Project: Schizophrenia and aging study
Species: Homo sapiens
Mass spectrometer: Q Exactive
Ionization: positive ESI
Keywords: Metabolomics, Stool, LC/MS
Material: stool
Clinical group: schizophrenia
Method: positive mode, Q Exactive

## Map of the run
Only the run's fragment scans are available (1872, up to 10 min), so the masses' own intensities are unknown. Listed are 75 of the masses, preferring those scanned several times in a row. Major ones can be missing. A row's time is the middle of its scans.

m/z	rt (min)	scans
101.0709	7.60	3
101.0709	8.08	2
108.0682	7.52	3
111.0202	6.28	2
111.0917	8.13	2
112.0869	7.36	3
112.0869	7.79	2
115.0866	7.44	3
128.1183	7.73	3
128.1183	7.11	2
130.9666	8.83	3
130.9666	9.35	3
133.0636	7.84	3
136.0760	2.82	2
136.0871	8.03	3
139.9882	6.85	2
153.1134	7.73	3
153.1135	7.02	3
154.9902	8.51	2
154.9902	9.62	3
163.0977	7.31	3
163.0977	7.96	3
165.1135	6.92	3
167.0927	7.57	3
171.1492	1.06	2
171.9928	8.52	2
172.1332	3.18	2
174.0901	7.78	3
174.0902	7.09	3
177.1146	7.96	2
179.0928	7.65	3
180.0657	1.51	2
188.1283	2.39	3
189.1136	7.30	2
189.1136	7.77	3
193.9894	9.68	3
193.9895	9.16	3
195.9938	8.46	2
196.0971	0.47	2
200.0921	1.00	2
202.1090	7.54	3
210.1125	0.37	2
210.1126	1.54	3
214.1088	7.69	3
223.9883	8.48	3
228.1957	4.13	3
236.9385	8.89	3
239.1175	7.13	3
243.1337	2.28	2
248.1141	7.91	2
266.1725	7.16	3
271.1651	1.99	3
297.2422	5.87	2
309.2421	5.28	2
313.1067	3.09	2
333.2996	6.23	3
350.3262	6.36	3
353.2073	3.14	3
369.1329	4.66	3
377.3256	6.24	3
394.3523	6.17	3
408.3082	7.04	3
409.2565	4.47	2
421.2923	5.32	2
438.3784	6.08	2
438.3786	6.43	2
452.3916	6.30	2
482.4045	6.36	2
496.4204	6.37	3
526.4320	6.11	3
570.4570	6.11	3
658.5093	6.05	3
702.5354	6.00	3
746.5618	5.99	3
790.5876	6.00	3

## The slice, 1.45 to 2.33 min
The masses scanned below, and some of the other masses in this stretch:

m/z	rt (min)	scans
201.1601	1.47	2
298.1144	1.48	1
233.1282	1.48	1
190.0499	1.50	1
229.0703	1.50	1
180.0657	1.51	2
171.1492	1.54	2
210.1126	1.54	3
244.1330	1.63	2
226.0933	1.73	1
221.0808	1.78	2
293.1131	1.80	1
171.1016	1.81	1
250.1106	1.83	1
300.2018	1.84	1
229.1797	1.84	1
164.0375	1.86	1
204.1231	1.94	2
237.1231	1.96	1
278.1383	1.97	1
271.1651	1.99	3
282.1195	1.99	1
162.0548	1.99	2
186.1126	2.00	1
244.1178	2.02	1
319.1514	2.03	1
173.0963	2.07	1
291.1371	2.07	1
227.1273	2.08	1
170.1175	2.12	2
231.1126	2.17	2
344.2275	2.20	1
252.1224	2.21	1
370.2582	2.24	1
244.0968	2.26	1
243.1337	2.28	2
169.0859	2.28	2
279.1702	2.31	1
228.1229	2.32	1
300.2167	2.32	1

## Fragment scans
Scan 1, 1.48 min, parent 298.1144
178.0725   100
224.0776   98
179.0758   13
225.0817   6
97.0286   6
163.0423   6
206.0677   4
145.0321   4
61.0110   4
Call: Ion formula probably C11H16N5O5+.
Annotated peaks: 224.0776 C8H10N5O3+ loss of C3H6O2; 206.0677 C8H8N5O2+ loss of C3H8O3; 178.0725 C7H8N5O+; 97.0286 C5H5O2+

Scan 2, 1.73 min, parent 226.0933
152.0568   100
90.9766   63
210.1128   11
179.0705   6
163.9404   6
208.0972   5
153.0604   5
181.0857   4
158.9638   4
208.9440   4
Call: [M+H]+ of C8H11N5O3; best candidate, uncertain: Acyclovir, Nc1nc(O)c2ncn(COCCO)c2n1.
Annotated peaks: 152.0568 C5H6N5O+ loss of C3H6O2
Chance of each structure for C8H11N5O3 [M+H]+: Acyclovir, Nc1nc(O)c2ncn(COCCO)c2n1, p=58%; not listed, p=42%

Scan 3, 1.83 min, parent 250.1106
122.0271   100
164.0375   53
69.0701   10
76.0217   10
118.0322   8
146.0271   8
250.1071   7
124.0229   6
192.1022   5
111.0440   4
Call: Likely formula C10H19NO4S ([M+H]+, ion C10H20NO4S+). Class: Carboxylic acids and derivatives.
Annotated peaks: 164.0375 C5H10NO3S+ loss of C5H10O; 146.0271 C5H8NO2S+; 122.0271 C3H8NO2S+; 118.0322 C4H8NOS+; 111.0440 C6H7O2+; 76.0217 C2H6NS+; 69.0701 C5H9+
Chance of each structure for C10H19NO4S [M+H]+: N-acetylfelinine*, CC(=O)NC(CSC(C)(C)CCO)C(=O)O, p=17%; CC(=O)NC(CSCCC(C)(C)O)C(=O)O, p=4%; not listed, p=79%

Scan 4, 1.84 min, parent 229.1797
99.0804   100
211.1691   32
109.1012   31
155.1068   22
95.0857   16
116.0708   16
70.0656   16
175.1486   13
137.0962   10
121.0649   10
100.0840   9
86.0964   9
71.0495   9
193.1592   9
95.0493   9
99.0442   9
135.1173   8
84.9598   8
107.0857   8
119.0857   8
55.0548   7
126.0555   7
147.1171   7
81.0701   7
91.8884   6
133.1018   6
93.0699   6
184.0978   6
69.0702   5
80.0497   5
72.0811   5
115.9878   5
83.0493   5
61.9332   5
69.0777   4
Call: The ion is best explained as C13H25O3+.
Annotated peaks: 211.1691 C13H23O2+ loss of H2O; 193.1592 C13H21O+ loss of 2 H2O; 175.1486 C13H19+ loss of 3 H2O; 155.1068 C9H15O2+ loss of C4H10O; 147.1171 C11H15+; 135.1173 C10H15+; 133.1018 C10H13+; 121.0649 C8H9O+; 119.0857 C9H11+; 109.1012 C8H13+; 107.0857 C8H11+; 99.0804 C6H11O+; 99.0442 C5H7O2+; 95.0857 C7H11+; 95.0493 C6H7O+; 93.0699 C7H9+; 83.0493 C5H7O+; 81.0701 C6H9+; 71.0495 C4H7O+; 69.0702 C5H9+; 55.0548 C4H7+

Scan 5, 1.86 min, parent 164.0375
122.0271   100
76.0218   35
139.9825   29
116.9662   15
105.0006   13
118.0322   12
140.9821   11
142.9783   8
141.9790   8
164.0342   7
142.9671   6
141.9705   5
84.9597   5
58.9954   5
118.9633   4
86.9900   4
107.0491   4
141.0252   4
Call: Likely formula C5H9NO3S ([M+H]+, ion C5H10NO3S+). Class: Carboxylic acids and derivatives.
Annotated peaks: 122.0271 C3H8NO2S+ loss of C2H2O; 118.0322 C4H8NOS+ loss of CH2O2; 105.0006 C3H5O2S+ loss of C2H5NO; 86.9900 C3H3OS+ loss of C2H7NO2; 76.0218 C2H6NS+ loss of C3H4O3; 58.9954 C2H3S+
Chance of each structure for C5H9NO3S [M+H]+: N-acetyl-l-cysteine, CC(=O)NC(CS)C(=O)O, p=45%; S-Acetyl-Cysteine, CC(=O)SCC(N)C(=O)O, p=5%; not listed, p=50%

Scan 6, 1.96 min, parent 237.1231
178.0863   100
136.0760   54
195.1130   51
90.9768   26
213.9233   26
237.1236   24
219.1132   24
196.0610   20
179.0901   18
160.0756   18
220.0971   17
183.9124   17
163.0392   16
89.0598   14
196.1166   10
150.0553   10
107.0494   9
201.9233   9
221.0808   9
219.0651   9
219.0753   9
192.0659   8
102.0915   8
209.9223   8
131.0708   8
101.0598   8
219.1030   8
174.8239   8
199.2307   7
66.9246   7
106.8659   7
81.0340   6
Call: Likely formula C12H16N2O3 ([M+H]+, ion C12H17N2O3+).
Annotated peaks: 237.1236 C12H17N2O3+ precursor; 220.0971 C12H14NO3+ loss of NH3; 219.1132 C12H15N2O2+ loss of H2O; 195.1130 C10H15N2O2+ loss of C2H2O; 192.0659 C10H10NO3+ loss of C2H7N; 178.0863 C10H12NO2+ loss of C2H5NO; 163.0392 C9H7O3+ loss of C3H10N2; 160.0756 C10H10NO+ loss of C2H7NO2; 150.0553 C8H8NO2+ loss of C4H9NO; 136.0760 C8H10NO+; 131.0708 C6H11O3+; 107.0494 C7H7O+; 102.0915 C5H12NO+; 101.0598 C5H9O2+; 81.0340 C5H5O+
Chance of each structure for C12H16N2O3 [M+H]+: N1-Acetyl-5-methoxykynuramine, COc1ccc(N)c(C(=O)CCNC(C)=O)c1, p=33%; not listed, p=67%

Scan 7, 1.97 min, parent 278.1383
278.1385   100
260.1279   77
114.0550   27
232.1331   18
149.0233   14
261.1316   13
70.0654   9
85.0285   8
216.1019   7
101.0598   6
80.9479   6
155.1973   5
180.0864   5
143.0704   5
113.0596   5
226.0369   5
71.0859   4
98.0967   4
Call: Likely formula C15H19NO4 ([M+H]+, ion C15H20NO4+).
Annotated peaks: 278.1385 C15H20NO4+ precursor; 260.1279 C15H18NO3+ loss of H2O; 232.1331 C14H18NO2+ loss of CH2O2; 216.1019 C13H14NO2+ loss of C2H6O2; 149.0233 C8H5O3+; 143.0704 C7H11O3+; 114.0550 C5H8NO2+; 113.0596 C6H9O2+; 101.0598 C5H9O2+; 98.0967 C6H12N+; 85.0285 C4H5O2+; 71.0859 C5H11+; 70.0654 C4H8N+

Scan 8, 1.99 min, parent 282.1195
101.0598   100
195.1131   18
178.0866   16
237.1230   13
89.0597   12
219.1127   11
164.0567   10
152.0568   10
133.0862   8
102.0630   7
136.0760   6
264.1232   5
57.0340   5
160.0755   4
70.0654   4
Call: [M+H]+ of C11H15N5O4; a weak lead is 2-[(2-amino-6-oxo-1H-purin-9-yl)methoxy]ethyl propanoate, CCC(=O)OCCOCn1cnc2c(=O)[nH]c(N)nc21 or something close to it. Class: Imidazopyrimidines.
Annotated peaks: 237.1230 C10H15N5O2+•; 195.1131 C10H15N2O2+ loss of CHN3O2; 164.0567 C6H6N5O+; 152.0568 C5H6N5O+; 136.0760 C8H10NO+; 133.0862 C6H13O3+; 101.0598 C5H9O2+; 89.0597 C4H9O2+; 70.0654 C4H8N+; 57.0340 C3H5O+
Chance of each structure for C11H15N5O4 [M+H]+: 2-[(2-amino-6-oxo-1H-purin-9-yl)methoxy]ethyl propanoate, CCC(=O)OCCOCn1cnc2c(=O)[nH]c(N)nc21, p=43%; 4-[(2-amino-6-oxo-1H-purin-9-yl)methoxy]-5-hydroxypentanal, Nc1nc2c(ncn2COC(CO)CCC=O)c(=O)[nH]1, p=3%; not listed, p=54%

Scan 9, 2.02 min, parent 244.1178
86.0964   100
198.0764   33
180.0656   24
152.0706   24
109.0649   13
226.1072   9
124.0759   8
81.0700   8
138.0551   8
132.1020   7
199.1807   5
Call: Likely formula C11H17NO5 ([M+H]+, ion C11H18NO5+).
Annotated peaks: 226.1072 C11H16NO4+ loss of H2O; 198.0764 C9H12NO4+ loss of C2H6O; 180.0656 C9H10NO3+; 152.0706 C8H10NO2+ loss of C3H8O3; 138.0551 C7H8NO2+; 132.1020 C6H14NO2+; 124.0759 C7H10NO+; 109.0649 C7H9O+; 86.0964 C5H12N+; 81.0700 C6H9+

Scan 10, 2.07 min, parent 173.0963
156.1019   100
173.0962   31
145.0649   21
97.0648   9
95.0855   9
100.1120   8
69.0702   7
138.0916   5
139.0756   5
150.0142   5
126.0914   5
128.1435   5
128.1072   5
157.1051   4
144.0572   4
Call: Composition C12H13O+; not identified further. May be an in-source fragment. Some main peaks are unassigned, so the spectrum may be mixed.

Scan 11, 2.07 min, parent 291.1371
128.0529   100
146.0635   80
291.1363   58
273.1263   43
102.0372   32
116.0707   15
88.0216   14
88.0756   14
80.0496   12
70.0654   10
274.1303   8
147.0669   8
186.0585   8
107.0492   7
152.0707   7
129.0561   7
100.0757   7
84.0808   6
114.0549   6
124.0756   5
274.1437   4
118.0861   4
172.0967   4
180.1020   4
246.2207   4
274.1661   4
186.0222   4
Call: Ion formula probably C12H23N2O4S+. Another ion of the same compound would help confirm this.
Annotated peaks: 291.1363 C12H23N2O4S+ precursor; 273.1263 C12H21N2O3S+ loss of H2O; 186.0585 C8H12NO2S+; 180.1020 C10H14NO2+; 172.0967 C8H14NO3+; 152.0707 C8H10NO2+; 146.0635 C6H12NOS+; 128.0529 C6H10NS+; 124.0756 C7H10NO+; 118.0861 C5H12NO2+; 116.0707 C5H10NO2+; 114.0549 C5H8NO2+; 107.0492 C7H7O+; 102.0372 C4H8NS+; 100.0757 C5H10NO+; 88.0756 C4H10NO+; 88.0216 C3H6NS+; 84.0808 C5H10N+; 80.0496 C5H6N+; 70.0654 C4H8N+

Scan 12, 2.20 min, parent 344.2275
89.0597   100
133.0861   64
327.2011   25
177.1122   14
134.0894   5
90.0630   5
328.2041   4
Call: C14H30O8, seen as [M+NH4]+; assigned to heptaethylene glycol, OCCOCCOCCOCCOCCOCCOCCO. Class: Organooxygen compounds.
Annotated peaks: 327.2011 C14H31O8+ loss of NH3; 177.1122 C8H17O4+ (*CCOCCOCCOCCO); 133.0861 C6H13O3+ (*CCOCCOCCO); 89.0597 C4H9O2+ (*CCOCCO)
Chance of each structure for C14H30O8 [M+NH4]+: heptaethylene glycol, OCCOCCOCCOCCOCCOCCOCCO, p=96%; not listed, p=4%

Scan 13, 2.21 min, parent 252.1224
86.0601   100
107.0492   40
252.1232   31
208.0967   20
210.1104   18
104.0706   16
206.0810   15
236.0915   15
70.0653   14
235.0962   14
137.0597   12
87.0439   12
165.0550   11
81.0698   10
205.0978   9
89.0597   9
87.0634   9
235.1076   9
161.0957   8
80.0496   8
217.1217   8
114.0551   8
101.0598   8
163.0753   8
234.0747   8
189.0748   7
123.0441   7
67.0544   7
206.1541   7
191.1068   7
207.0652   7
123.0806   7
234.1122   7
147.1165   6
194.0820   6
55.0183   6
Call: Ion formula probably C13H18NO4+.
Annotated peaks: 252.1232 C13H18NO4+ precursor; 236.0915 C12H14NO4+ loss of CH4; 235.0962 C13H15O4+ loss of NH3; 234.1122 C13H16NO3+ loss of H2O; 208.0967 C11H14NO3+ loss of C2H4O; 207.0652 C11H11O4+ loss of C2H7N; 206.0810 C11H12NO3+ loss of C2H6O; 194.0820 C10H12NO3+ loss of C3H6O; 191.1068 C12H15O2+ loss of CH3NO2; 165.0550 C9H9O3+ loss of C4H9NO; 163.0753 C10H11O2+ loss of C3H7NO2; 161.0957 C11H13O+ loss of C2H5NO3; 147.1165 C11H15+; 137.0597 C8H9O2+; 123.0806 C8H11O+; 123.0441 C7H7O2+; 114.0551 C5H8NO2+; 107.0492 C7H7O+; 104.0706 C4H10NO2+; 101.0598 C5H9O2+; 89.0597 C4H9O2+; 87.0439 C4H7O2+; 86.0601 C4H8NO+; 81.0698 C6H9+; 80.0496 C5H6N+; 70.0653 C4H8N+; 67.0544 C5H7+; 55.0183 C3H3O+

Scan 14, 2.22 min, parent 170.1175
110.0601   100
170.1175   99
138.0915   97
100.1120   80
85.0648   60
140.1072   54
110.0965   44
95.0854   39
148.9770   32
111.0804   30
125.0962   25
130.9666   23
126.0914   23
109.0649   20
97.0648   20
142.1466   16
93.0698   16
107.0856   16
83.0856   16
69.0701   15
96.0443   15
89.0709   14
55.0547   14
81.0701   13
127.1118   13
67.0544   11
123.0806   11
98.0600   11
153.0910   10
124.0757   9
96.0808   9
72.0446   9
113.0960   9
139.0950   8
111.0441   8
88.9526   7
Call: Likely formula C9H15NO2 ([M+H]+, ion C9H16NO2+).
Annotated peaks: 170.1175 C9H16NO2+ precursor; 153.0910 C9H13O2+ loss of NH3; 140.1072 C8H14NO+ loss of CH2O; 138.0915 C8H12NO+ loss of CH4O; 127.1118 C8H15O+ loss of HNCO; 126.0914 C7H12NO+ loss of C2H4O; 125.0962 C8H13O+ loss of CH3NO; 124.0757 C7H10NO+ loss of C2H6O; 123.0806 C8H11O+ loss of CH5NO; 113.0960 C7H13O+ loss of C2H3NO; 111.0804 C7H11O+ loss of C2H5NO; 111.0441 C6H7O2+ loss of C3H9N; 110.0965 C7H12N+ loss of C2H4O2; 110.0601 C6H8NO+ loss of C3H8O; 109.0649 C7H9O+ loss of C2H7NO; 107.0856 C8H11+ loss of CH5NO2; 100.1120 C6H14N+ loss of C3H2O2; 98.0600 C5H8NO+ loss of C4H8O; 97.0648 C6H9O+ loss of C3H7NO; 96.0808 C6H10N+ loss of C3H6O2; 96.0443 C5H6NO+ loss of C4H10O; 95.0854 C7H11+ loss of C2H5NO2; 93.0698 C7H9+ loss of C2H7NO2; 85.0648 C5H9O+ loss of C4H7NO; 83.0856 C6H11+ loss of C3H5NO2; 81.0701 C6H9+ loss of C3H7NO2; 72.0446 C3H6NO+ loss of C6H10O; 69.0701 C5H9+; 67.0544 C5H7+; 55.0547 C4H7+

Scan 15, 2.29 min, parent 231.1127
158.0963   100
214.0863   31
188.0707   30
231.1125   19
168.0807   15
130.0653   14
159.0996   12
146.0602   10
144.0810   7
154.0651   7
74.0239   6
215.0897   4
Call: Putatively Tetrahydroharman-3-carboxylic acid (C13H14N2O2, [M+H]+): CC1NC(C(=O)O)Cc2c1[nH]c1ccccc21 Stereochemistry is not determined.
Annotated peaks: 231.1125 C13H15N2O2+ precursor; 214.0863 C13H12NO2+ loss of NH3; 188.0707 C11H10NO2+ loss of C2H5N; 168.0807 C12H10N+ loss of CH5NO2; 158.0963 C11H12N+ loss of C2H3NO2; 154.0651 C11H8N+ loss of C2H7NO2; 146.0602 C9H8NO+ loss of C4H7NO; 144.0810 C10H10N+ loss of C3H5NO2; 130.0653 C9H8N+ indolylmethyl (quinolinium); 74.0239 C2H4NO2+

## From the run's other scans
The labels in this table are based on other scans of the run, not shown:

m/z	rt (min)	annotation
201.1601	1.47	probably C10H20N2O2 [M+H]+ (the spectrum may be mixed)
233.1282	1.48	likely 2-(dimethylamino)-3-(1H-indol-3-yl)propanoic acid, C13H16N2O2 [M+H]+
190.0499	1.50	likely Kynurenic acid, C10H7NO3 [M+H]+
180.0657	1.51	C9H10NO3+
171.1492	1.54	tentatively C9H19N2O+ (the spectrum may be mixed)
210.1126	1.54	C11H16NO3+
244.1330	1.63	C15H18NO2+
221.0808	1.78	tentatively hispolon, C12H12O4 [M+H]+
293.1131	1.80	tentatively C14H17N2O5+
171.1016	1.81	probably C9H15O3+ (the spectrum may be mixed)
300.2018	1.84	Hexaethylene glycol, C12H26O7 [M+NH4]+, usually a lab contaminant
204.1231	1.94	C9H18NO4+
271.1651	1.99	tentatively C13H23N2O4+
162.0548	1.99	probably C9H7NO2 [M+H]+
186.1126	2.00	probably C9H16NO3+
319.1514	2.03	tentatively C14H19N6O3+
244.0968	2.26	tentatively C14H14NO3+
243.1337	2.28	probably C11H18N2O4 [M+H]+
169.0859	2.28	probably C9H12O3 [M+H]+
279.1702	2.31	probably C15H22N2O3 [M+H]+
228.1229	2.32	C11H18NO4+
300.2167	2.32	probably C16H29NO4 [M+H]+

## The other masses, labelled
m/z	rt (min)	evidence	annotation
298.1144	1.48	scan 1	tentatively C11H16N5O5+
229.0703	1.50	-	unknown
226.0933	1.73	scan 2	tentatively Acyclovir, C8H11N5O3 [M+H]+
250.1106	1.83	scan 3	probably C10H19NO4S [M+H]+
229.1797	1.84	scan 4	C13H25O3+
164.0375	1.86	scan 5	probably C5H9NO3S [M+H]+
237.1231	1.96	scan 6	probably C12H16N2O3 [M+H]+
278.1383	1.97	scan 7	probably C15H19NO4 [M+H]+
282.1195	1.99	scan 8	tentatively 2-[(2-amino-6-oxo-1H-purin-9-yl)methoxy]ethyl propanoate or an isomer, C11H15N5O4 [M+H]+
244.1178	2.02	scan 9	probably C11H17NO5 [M+H]+
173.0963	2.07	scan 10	probably C12H13O+ (the spectrum may be mixed)
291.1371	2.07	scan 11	tentatively C12H23N2O4S+
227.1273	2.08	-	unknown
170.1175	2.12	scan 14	probably C9H15NO2 [M+H]+
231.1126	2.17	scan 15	putatively Tetrahydroharman-3-carboxylic acid, C13H14N2O2 [M+H]+
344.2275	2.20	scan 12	heptaethylene glycol, C14H30O8 [M+NH4]+, usually a lab contaminant
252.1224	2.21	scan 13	tentatively C13H18NO4+
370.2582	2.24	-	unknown